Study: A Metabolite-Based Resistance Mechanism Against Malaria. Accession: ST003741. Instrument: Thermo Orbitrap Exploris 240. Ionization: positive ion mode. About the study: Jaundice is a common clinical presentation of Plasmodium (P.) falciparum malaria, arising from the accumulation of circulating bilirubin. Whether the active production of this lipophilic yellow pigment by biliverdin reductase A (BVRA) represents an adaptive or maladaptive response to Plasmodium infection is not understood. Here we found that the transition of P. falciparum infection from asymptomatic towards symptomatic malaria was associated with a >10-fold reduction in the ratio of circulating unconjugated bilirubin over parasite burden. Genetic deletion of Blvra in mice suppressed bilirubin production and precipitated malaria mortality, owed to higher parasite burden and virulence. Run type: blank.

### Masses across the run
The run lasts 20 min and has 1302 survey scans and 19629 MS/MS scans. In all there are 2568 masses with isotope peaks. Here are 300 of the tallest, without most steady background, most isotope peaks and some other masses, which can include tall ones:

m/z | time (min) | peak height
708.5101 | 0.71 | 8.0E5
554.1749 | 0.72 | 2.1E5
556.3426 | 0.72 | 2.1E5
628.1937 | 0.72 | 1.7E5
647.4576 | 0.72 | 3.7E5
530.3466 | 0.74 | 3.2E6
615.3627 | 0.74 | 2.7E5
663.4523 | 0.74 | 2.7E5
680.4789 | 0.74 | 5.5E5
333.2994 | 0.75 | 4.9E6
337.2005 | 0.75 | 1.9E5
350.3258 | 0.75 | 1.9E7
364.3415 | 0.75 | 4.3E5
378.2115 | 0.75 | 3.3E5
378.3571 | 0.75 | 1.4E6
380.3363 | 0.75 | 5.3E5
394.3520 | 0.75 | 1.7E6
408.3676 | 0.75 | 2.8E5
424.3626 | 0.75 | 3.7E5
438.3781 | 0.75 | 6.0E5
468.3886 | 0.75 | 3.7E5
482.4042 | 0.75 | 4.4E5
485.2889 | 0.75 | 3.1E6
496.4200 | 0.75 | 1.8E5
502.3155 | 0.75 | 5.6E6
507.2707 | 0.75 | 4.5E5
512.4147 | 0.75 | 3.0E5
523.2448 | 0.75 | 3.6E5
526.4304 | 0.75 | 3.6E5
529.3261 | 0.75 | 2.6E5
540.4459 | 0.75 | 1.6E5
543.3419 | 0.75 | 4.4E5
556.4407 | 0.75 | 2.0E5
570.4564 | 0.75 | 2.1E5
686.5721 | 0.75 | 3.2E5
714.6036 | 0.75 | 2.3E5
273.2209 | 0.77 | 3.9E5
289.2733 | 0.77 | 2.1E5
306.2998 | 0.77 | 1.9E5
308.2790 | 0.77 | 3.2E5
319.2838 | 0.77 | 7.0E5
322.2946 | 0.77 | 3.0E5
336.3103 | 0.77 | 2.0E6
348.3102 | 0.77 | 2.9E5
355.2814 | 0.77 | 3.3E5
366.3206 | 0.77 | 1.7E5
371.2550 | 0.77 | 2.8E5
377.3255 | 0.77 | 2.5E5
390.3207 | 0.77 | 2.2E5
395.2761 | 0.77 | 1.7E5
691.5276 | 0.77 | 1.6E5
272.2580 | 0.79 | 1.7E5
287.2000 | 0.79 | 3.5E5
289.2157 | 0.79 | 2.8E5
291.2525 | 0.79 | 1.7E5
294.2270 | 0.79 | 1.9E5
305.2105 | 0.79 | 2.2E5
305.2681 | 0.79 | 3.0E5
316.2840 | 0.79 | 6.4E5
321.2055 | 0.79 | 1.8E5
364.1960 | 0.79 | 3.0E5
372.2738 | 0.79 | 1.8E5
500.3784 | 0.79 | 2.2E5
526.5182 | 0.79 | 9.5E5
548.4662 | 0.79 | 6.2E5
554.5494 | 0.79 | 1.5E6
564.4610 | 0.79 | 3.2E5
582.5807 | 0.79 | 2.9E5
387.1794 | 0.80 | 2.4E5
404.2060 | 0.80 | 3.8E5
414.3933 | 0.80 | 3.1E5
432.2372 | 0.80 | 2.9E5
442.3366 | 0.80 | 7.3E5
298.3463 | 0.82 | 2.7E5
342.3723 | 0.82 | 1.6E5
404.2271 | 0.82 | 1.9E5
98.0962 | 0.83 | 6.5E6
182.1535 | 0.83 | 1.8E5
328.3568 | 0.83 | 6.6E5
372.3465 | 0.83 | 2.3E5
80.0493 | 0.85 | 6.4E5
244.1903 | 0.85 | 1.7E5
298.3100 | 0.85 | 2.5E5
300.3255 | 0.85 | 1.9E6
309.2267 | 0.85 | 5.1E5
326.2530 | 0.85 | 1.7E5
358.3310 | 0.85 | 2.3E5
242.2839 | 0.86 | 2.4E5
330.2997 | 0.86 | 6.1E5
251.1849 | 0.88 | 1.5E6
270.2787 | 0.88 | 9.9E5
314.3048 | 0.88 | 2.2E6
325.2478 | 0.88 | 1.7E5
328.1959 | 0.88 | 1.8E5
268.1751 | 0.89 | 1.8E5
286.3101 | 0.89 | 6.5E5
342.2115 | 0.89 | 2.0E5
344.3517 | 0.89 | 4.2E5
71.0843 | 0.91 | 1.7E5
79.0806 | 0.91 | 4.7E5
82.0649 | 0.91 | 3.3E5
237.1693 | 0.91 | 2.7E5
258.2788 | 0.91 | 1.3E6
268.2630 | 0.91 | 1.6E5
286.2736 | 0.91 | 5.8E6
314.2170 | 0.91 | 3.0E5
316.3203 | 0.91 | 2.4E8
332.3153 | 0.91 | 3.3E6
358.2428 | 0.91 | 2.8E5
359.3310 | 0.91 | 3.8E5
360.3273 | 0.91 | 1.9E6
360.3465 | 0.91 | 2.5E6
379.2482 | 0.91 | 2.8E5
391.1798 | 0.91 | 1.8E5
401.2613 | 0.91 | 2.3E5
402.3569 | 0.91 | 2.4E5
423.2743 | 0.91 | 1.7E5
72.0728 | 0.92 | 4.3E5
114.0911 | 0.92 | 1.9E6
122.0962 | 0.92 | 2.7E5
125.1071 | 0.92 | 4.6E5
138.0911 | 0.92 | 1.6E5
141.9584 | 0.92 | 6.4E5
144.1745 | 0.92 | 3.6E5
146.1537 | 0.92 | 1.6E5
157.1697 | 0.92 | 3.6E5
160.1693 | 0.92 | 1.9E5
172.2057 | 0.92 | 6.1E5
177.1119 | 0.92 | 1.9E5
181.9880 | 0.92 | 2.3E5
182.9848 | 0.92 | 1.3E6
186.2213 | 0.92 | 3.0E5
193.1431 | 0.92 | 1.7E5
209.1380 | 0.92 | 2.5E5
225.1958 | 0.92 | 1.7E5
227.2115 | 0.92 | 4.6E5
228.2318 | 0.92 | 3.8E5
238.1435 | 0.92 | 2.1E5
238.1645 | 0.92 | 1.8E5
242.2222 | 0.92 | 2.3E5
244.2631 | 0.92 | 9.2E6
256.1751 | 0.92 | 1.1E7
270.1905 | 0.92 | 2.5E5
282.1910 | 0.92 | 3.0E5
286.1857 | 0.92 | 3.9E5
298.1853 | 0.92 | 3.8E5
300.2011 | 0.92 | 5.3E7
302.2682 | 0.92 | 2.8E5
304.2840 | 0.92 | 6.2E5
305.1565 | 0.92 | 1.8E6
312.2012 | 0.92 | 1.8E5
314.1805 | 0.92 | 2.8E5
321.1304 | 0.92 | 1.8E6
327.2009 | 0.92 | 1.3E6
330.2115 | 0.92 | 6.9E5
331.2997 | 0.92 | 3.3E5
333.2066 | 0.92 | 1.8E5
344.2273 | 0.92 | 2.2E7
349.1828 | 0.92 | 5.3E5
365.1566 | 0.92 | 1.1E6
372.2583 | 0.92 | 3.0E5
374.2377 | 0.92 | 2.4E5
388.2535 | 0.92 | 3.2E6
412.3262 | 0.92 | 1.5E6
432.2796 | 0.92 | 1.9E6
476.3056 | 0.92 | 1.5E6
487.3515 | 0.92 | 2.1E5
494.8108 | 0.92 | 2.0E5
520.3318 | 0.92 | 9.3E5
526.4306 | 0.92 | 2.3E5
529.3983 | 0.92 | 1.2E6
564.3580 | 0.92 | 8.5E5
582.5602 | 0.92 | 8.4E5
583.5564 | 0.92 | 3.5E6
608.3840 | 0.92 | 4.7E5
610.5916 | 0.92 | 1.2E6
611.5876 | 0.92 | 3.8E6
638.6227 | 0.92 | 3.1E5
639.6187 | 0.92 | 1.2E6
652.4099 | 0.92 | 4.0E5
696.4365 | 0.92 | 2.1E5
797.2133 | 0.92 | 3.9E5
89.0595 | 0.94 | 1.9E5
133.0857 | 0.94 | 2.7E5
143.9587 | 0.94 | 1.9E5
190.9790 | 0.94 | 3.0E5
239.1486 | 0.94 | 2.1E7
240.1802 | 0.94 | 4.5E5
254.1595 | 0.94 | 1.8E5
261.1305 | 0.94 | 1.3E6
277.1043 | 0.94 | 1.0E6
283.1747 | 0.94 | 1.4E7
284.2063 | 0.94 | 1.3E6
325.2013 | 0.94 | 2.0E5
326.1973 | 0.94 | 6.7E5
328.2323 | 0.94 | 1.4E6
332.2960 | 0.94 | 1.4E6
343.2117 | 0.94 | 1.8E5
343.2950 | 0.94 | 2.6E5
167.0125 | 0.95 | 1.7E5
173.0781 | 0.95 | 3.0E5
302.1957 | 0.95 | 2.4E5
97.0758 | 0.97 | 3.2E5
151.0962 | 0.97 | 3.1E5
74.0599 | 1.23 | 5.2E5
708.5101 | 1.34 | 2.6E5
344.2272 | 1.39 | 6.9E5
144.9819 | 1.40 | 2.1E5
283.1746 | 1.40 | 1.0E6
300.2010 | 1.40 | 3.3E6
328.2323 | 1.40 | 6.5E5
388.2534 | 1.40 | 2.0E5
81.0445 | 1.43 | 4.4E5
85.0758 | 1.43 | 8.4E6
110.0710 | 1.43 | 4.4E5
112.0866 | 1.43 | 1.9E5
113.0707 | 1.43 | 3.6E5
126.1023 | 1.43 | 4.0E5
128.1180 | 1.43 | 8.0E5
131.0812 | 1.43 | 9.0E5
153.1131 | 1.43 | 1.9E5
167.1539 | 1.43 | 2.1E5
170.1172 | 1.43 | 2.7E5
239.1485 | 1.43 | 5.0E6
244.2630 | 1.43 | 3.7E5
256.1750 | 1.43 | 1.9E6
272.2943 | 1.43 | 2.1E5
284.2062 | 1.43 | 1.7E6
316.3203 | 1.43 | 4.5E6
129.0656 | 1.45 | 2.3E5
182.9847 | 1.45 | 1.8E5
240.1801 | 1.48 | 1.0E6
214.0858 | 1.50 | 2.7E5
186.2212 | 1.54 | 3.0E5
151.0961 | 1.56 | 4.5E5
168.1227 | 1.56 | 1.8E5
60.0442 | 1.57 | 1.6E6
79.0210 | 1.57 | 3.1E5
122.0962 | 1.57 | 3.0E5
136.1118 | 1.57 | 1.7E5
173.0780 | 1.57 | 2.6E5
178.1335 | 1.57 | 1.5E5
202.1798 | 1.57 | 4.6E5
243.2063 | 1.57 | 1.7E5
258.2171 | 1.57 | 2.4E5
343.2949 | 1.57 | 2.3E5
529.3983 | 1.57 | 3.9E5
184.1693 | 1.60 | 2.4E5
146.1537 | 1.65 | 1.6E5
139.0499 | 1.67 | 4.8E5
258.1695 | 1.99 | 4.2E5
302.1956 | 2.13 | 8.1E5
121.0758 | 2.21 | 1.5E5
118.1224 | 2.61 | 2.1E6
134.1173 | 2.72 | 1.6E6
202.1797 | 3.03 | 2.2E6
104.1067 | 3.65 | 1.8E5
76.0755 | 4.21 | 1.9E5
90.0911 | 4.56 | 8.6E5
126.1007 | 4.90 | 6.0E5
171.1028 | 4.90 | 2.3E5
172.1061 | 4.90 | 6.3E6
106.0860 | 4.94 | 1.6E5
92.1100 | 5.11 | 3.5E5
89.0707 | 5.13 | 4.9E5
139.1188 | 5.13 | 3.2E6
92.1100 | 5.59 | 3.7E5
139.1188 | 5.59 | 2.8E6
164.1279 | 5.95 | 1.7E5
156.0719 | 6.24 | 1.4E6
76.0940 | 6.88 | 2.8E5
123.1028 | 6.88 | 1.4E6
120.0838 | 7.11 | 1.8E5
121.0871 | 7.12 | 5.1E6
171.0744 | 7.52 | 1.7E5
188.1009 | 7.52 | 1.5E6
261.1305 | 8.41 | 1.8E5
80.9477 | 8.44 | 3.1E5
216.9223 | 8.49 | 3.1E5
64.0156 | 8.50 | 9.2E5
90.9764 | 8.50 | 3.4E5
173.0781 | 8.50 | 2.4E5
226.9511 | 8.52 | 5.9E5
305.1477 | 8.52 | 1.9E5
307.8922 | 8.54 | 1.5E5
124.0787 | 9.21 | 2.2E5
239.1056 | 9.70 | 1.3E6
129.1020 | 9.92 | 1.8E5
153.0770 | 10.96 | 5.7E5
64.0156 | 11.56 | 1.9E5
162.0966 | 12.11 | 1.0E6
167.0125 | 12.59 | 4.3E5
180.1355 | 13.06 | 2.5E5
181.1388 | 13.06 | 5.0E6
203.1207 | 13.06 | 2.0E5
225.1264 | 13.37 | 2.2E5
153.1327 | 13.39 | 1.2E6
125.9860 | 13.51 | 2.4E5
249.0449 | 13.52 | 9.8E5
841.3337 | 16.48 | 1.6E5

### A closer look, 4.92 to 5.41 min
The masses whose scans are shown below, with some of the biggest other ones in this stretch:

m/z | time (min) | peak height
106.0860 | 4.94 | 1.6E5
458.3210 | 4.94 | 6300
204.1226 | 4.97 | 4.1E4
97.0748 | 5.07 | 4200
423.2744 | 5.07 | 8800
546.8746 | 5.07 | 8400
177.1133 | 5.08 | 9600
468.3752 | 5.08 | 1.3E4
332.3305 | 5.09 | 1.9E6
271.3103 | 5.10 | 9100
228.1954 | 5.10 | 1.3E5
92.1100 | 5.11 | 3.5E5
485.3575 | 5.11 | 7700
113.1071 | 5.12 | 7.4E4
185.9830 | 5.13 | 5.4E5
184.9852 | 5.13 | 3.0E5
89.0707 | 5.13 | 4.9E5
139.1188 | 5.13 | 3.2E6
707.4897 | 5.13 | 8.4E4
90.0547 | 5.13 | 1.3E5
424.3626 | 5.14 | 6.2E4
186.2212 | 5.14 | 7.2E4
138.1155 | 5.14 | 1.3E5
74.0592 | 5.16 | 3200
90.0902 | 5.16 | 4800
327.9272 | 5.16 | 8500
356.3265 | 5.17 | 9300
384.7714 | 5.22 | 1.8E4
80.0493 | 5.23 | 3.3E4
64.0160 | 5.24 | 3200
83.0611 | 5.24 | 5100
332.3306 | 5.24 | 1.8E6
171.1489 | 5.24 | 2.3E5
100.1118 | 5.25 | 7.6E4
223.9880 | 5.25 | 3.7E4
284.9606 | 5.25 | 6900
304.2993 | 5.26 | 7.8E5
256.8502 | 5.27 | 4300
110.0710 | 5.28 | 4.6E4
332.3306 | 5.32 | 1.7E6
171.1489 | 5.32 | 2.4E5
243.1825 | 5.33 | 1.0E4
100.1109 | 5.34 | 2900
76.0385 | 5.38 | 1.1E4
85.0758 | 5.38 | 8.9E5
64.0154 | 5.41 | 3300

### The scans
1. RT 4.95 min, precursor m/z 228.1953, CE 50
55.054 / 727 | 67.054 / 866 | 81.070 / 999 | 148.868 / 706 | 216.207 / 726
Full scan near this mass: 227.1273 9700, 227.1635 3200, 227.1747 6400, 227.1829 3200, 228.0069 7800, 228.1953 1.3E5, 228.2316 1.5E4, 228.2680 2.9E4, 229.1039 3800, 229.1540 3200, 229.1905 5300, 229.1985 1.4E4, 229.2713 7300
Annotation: The ion is C13H26NO2+. Estimated probability 1.00.

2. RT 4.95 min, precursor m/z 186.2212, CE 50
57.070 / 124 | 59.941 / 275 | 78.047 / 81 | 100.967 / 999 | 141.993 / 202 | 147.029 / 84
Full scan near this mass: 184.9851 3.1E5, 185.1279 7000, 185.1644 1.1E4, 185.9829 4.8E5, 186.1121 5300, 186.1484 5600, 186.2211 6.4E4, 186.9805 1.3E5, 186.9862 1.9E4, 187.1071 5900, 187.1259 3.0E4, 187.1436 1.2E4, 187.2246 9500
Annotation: Best ion formula, uncertain: C12H28N+. Much of the strong signal is not assigned to this ion. The spectrum may be mixed.

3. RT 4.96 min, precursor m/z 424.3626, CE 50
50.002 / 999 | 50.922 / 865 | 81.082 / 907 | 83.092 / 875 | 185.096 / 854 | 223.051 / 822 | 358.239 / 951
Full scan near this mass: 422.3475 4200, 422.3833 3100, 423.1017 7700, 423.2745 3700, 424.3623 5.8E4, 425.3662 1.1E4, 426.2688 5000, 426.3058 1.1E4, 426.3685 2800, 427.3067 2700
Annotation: Best ion formula, uncertain: C22H50NO6+. A better scan would help confirm this. Much of the strong signal is not assigned to this ion.

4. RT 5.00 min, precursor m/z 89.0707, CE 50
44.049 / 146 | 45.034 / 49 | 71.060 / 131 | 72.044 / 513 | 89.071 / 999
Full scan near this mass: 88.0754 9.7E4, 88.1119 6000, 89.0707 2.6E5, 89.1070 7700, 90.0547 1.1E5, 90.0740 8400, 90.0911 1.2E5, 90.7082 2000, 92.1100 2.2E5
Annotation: Likely formula C3H8N2O ([M+H]+, ion C3H9N2O+). Estimated probability 0.97.

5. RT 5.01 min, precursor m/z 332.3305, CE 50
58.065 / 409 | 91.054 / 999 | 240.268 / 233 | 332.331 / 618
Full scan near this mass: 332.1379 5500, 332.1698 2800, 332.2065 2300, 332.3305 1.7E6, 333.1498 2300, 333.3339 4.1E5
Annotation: [M]+ of C23H42N: Benzyl-dimethyl-tetradecylammonium, CCCCCCCCCCCCCC[N+](C)(C)Cc1ccccc1, or an isomer much like it. Estimated probability 0.97. Class: Benzene and substituted derivatives.

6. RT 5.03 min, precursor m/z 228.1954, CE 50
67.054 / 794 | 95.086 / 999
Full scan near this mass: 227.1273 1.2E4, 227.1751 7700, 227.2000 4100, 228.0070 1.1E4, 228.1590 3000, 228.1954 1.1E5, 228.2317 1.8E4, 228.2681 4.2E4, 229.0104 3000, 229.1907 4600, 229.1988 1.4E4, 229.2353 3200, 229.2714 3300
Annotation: Fragments: 95.086 C7H11+, 67.054 C5H7+. The ion is C13H26NO2+. Estimated probability 1.00.

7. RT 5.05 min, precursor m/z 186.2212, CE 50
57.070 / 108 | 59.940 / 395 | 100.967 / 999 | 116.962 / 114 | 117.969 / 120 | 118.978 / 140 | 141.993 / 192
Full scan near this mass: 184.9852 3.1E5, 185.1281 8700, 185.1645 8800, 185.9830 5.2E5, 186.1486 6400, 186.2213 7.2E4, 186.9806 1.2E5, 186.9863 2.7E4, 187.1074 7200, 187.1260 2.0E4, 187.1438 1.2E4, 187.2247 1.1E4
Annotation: Best ion formula, uncertain: C12H28N+. A better scan would help confirm this. Much of the strong signal is not assigned to this ion. The spectrum may be mixed.

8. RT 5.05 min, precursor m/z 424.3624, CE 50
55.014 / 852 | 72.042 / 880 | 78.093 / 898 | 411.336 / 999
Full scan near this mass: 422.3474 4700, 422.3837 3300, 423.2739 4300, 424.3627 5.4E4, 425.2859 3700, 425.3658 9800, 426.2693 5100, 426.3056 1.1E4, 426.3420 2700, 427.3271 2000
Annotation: Best ion formula, uncertain: C22H50NO6+. A better scan would help confirm this. Much of the strong signal is not assigned to this ion.

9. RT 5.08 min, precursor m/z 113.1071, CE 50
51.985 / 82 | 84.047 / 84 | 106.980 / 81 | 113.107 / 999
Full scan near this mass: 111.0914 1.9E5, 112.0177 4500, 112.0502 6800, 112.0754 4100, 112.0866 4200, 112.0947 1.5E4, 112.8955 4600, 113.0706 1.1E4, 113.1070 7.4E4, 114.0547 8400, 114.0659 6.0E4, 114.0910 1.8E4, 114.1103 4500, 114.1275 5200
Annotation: The ion is C6H13N2+. A better scan would help confirm this.

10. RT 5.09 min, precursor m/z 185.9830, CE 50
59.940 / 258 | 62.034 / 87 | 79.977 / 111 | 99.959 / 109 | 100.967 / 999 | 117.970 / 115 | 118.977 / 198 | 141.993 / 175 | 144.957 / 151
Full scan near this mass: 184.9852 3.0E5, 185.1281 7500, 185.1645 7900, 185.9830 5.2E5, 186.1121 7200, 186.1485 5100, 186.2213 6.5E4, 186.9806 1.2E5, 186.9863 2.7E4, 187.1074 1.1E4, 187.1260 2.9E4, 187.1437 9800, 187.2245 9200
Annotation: Reads as inorganic or metal-containing ion. Estimated probability 0.80.

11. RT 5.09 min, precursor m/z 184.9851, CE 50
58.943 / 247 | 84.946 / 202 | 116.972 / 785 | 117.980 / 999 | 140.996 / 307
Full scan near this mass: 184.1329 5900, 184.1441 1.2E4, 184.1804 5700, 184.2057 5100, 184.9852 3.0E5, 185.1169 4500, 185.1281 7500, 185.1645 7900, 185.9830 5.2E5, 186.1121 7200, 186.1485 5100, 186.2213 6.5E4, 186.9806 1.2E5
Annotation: Reads as inorganic or metal-containing ion. Estimated probability 0.65.

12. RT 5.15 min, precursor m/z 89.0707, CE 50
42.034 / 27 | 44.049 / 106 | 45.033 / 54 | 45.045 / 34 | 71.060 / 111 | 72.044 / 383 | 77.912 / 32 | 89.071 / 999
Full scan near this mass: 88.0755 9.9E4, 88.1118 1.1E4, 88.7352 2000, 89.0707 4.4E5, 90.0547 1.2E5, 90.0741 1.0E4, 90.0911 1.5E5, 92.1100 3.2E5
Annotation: Fragment formulas: 72.044 C3H6NO+, 71.060 C3H7N2+, 44.049 C2H6N+. The ion is C3H9N2O+. May be an in-source fragment. Estimated probability 1.00.

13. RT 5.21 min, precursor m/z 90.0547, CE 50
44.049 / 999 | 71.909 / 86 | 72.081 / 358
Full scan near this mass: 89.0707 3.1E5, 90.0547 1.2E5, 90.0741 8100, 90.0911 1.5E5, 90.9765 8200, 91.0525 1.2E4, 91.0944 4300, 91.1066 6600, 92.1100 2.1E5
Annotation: The ion is C3H8NO2+. Estimated probability 1.00.
Candidates for C3H7NO2 [M+H]+, with the chance of each:
beta-Alanine, NCCC(=O)O, p=0.09
Sarcosine, CNCC(=O)O, p=0.04
Alanine, CC(N)C(=O)O, p=0.03
not listed, p=0.84

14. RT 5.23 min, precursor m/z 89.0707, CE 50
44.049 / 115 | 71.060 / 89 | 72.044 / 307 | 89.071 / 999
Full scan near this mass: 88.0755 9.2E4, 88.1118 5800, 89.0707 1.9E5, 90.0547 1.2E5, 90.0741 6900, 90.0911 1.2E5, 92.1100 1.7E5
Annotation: Assigned product ions: 72.044 C3H6NO+, 71.060 C3H7N2+, 44.049 C2H6N+. The ion is C3H9N2O+. May be an in-source fragment. Estimated probability 1.00.

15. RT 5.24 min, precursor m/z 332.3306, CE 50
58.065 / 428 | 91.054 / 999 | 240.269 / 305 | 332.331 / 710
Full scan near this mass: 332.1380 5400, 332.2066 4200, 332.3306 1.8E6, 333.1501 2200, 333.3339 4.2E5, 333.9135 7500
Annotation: [M]+ of C23H42N: Benzyl-dimethyl-tetradecylammonium, CCCCCCCCCCCCCC[N+](C)(C)Cc1ccccc1, or an isomer much like it. Estimated probability 0.97. Class: Benzene and substituted derivatives.

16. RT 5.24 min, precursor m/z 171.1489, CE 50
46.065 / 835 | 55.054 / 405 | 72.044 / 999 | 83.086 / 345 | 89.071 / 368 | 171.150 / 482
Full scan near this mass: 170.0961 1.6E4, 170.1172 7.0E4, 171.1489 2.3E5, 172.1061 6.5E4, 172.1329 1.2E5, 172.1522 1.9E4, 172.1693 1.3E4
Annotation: Peaks explained: 72.044 C3H6NO+, 55.054 C4H7+, 46.065 C2H8N+. 3-Cyclohexyl-1,1-dimethylurea, CN(C)C(=O)NC1CCCCC1; C9H18N2O, [M+H]+. No standard was run. Estimated probability 0.92. Class: Organic carbonic acids and derivatives.
Candidates for C9H18N2O [M+H]+, with the chance of each:
3-Cyclohexyl-1,1-dimethylurea, CN(C)C(=O)NC1CCCCC1, p=0.92
not listed, p=0.08

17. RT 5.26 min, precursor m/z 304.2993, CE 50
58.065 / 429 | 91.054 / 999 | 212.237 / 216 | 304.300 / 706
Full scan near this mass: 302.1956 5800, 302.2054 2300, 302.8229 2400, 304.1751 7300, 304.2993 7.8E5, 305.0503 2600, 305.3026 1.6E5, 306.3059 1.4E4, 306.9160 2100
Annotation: Fragment formulas: 212.237 C14H30N+, 91.054 C7H7+, 58.065 C3H8N+. [M]+ of C21H38N: Benzododecinium, CCCCCCCCCCCC[N+](C)(C)Cc1ccccc1, or an isomer much like it. Estimated probability 0.97. Class: Benzene and substituted derivatives.

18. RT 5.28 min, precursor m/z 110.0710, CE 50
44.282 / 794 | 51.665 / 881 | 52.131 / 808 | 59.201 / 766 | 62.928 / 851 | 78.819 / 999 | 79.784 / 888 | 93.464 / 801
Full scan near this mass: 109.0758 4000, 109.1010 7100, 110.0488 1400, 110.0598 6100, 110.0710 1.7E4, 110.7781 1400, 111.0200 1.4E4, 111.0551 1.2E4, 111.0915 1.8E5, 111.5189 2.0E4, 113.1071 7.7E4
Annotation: The ion is C5H8N3+. A better scan would help confirm this. Much of the strong signal is not assigned to this ion.

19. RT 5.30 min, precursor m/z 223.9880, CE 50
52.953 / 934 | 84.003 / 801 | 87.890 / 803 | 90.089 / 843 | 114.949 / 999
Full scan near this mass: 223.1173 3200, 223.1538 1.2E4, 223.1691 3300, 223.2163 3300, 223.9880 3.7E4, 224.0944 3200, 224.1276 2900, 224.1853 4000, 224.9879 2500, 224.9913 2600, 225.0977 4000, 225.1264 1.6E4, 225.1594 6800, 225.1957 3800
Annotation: Reads as inorganic or metal-containing ion. Estimated probability 0.65.

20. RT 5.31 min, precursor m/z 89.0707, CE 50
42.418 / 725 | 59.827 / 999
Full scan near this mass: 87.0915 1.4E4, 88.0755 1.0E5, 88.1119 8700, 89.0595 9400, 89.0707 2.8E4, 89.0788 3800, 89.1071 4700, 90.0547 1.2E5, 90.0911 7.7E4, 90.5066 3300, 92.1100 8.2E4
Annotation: The ion is C3H9N2O+. A better scan would help confirm this. Much of the strong signal is not assigned to this ion.

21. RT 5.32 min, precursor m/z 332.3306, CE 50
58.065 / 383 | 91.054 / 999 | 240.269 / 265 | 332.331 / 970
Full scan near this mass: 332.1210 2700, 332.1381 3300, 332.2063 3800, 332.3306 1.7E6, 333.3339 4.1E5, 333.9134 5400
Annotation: [M]+ of C23H42N: Benzyl-dimethyl-tetradecylammonium, CCCCCCCCCCCCCC[N+](C)(C)Cc1ccccc1, or an isomer much like it. Estimated probability 0.97. Class: Benzene and substituted derivatives.

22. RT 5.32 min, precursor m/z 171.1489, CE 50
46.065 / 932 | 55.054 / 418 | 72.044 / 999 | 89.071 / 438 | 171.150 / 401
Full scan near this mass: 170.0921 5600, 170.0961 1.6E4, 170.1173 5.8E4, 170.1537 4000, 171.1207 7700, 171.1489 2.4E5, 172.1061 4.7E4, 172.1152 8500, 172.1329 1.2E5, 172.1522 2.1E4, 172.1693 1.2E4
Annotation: Assigned product ions: 72.044 C3H6NO+, 46.065 C2H8N+. Likely formula C9H18N2O ([M+H]+, ion C9H19N2O+). Estimated probability 0.99. Class: Organic carbonic acids and derivatives.
Candidates for C9H18N2O [M+H]+, with the chance of each:
3-Cyclohexyl-1,1-dimethylurea, CN(C)C(=O)NC1CCCCC1, p=0.31
not listed, p=0.69

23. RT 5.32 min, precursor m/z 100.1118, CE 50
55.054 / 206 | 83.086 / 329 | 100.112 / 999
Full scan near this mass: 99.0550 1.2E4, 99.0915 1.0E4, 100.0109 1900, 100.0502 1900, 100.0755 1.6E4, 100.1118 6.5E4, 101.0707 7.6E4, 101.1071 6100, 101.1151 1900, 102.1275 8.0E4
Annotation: Assigned ions: 83.086 C6H11+, 55.054 C4H7+. The ion is C6H14N+. Estimated probability 1.00.

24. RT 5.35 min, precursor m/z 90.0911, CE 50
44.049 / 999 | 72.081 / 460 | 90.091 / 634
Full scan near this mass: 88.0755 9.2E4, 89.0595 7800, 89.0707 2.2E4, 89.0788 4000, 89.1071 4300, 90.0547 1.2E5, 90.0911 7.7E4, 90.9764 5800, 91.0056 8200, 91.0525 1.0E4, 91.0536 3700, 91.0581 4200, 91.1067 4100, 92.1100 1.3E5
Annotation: Likely formula C4H11NO ([M+H]+, ion C4H12NO+). Estimated probability 0.99. Class: Organonitrogen compounds.
Candidates for C4H11NO [M+H]+, with the chance of each:
2-(ethylamino)ethanol, CCNCCO, p=0.27
Dimethylethanolamine, CN(C)CCO, p=0.25
3-(methylamino)propan-1-ol, CNCCCO, p=0.05
not listed, p=0.43

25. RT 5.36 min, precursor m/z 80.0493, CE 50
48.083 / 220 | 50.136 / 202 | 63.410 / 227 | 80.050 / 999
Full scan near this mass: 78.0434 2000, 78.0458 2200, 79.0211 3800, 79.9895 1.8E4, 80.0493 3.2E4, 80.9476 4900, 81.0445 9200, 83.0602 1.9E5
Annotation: Best ion formula, uncertain: C5H6N+. May be an in-source fragment.

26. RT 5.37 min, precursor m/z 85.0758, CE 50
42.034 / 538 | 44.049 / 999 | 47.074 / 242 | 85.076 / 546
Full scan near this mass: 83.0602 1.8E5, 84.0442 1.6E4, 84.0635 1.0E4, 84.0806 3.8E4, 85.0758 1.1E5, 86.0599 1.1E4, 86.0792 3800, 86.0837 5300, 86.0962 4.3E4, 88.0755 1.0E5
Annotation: The ion is C4H9N2+. Estimated probability 0.95.

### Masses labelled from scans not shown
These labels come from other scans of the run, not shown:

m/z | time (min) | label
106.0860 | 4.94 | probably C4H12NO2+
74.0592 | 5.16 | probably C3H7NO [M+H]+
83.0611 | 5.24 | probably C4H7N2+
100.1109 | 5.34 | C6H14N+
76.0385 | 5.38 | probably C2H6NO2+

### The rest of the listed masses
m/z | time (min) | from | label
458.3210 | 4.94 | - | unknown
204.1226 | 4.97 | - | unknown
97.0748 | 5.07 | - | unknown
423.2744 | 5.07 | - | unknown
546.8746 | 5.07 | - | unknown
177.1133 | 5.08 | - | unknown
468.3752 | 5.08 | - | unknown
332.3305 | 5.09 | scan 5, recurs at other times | Benzyl-dimethyl-tetradecylammonium or an isomer, C23H42N [M]+, usually a lab contaminant (perhaps background, or a peak's tail)
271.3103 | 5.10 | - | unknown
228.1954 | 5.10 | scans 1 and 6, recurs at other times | C13H26NO2+ (perhaps background, or a peak's tail)
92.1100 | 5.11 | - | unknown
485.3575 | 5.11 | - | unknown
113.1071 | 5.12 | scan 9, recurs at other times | probably C6H13N2+ (perhaps background, or a peak's tail)
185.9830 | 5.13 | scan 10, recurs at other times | probably an inorganic or metal-containing ion (perhaps background, or a peak's tail)
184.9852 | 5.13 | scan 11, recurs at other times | probably an inorganic or metal-containing ion (perhaps background, or a peak's tail)
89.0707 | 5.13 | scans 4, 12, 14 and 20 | probably C3H8N2O [M+H]+
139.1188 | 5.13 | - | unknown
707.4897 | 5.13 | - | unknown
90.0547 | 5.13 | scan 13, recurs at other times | C3H8NO2+ (perhaps background, or a peak's tail)
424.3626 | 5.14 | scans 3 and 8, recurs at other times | tentatively C22H50NO6+ (the spectrum may be mixed) (perhaps background, or a peak's tail)
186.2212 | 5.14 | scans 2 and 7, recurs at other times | tentatively C12H28N+ (the spectrum may be mixed) (perhaps background, or a peak's tail)
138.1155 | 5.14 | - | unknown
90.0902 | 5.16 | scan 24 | probably C4H11NO [M+H]+
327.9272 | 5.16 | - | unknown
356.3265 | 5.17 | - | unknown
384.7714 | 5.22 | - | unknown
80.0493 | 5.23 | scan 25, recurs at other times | tentatively C5H6N+ (perhaps background, or a peak's tail)
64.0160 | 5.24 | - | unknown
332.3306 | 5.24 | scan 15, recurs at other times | Benzyl-dimethyl-tetradecylammonium or an isomer, C23H42N [M]+, usually a lab contaminant (perhaps background, or a peak's tail)
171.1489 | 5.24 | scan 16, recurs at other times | 3-Cyclohexyl-1,1-dimethylurea, C9H18N2O [M+H]+ (perhaps background, or a peak's tail)
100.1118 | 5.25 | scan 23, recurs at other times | C6H14N+ (perhaps background, or a peak's tail)
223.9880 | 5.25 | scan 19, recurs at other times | probably an inorganic or metal-containing ion (perhaps background, or a peak's tail)
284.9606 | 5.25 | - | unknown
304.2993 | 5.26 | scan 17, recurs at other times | Benzododecinium or an isomer, C21H38N [M]+, usually a lab contaminant (perhaps background, or a peak's tail)
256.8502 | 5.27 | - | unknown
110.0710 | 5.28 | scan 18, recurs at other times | probably C5H8N3+ (the spectrum may be mixed) (perhaps background, or a peak's tail)
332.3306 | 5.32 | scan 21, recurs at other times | Benzyl-dimethyl-tetradecylammonium or an isomer, C23H42N [M]+, usually a lab contaminant (perhaps background, or a peak's tail)
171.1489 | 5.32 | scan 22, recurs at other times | probably C9H18N2O [M+H]+ (perhaps background, or a peak's tail)
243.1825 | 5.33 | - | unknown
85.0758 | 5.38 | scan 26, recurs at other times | C4H9N2+ (perhaps background, or a peak's tail)
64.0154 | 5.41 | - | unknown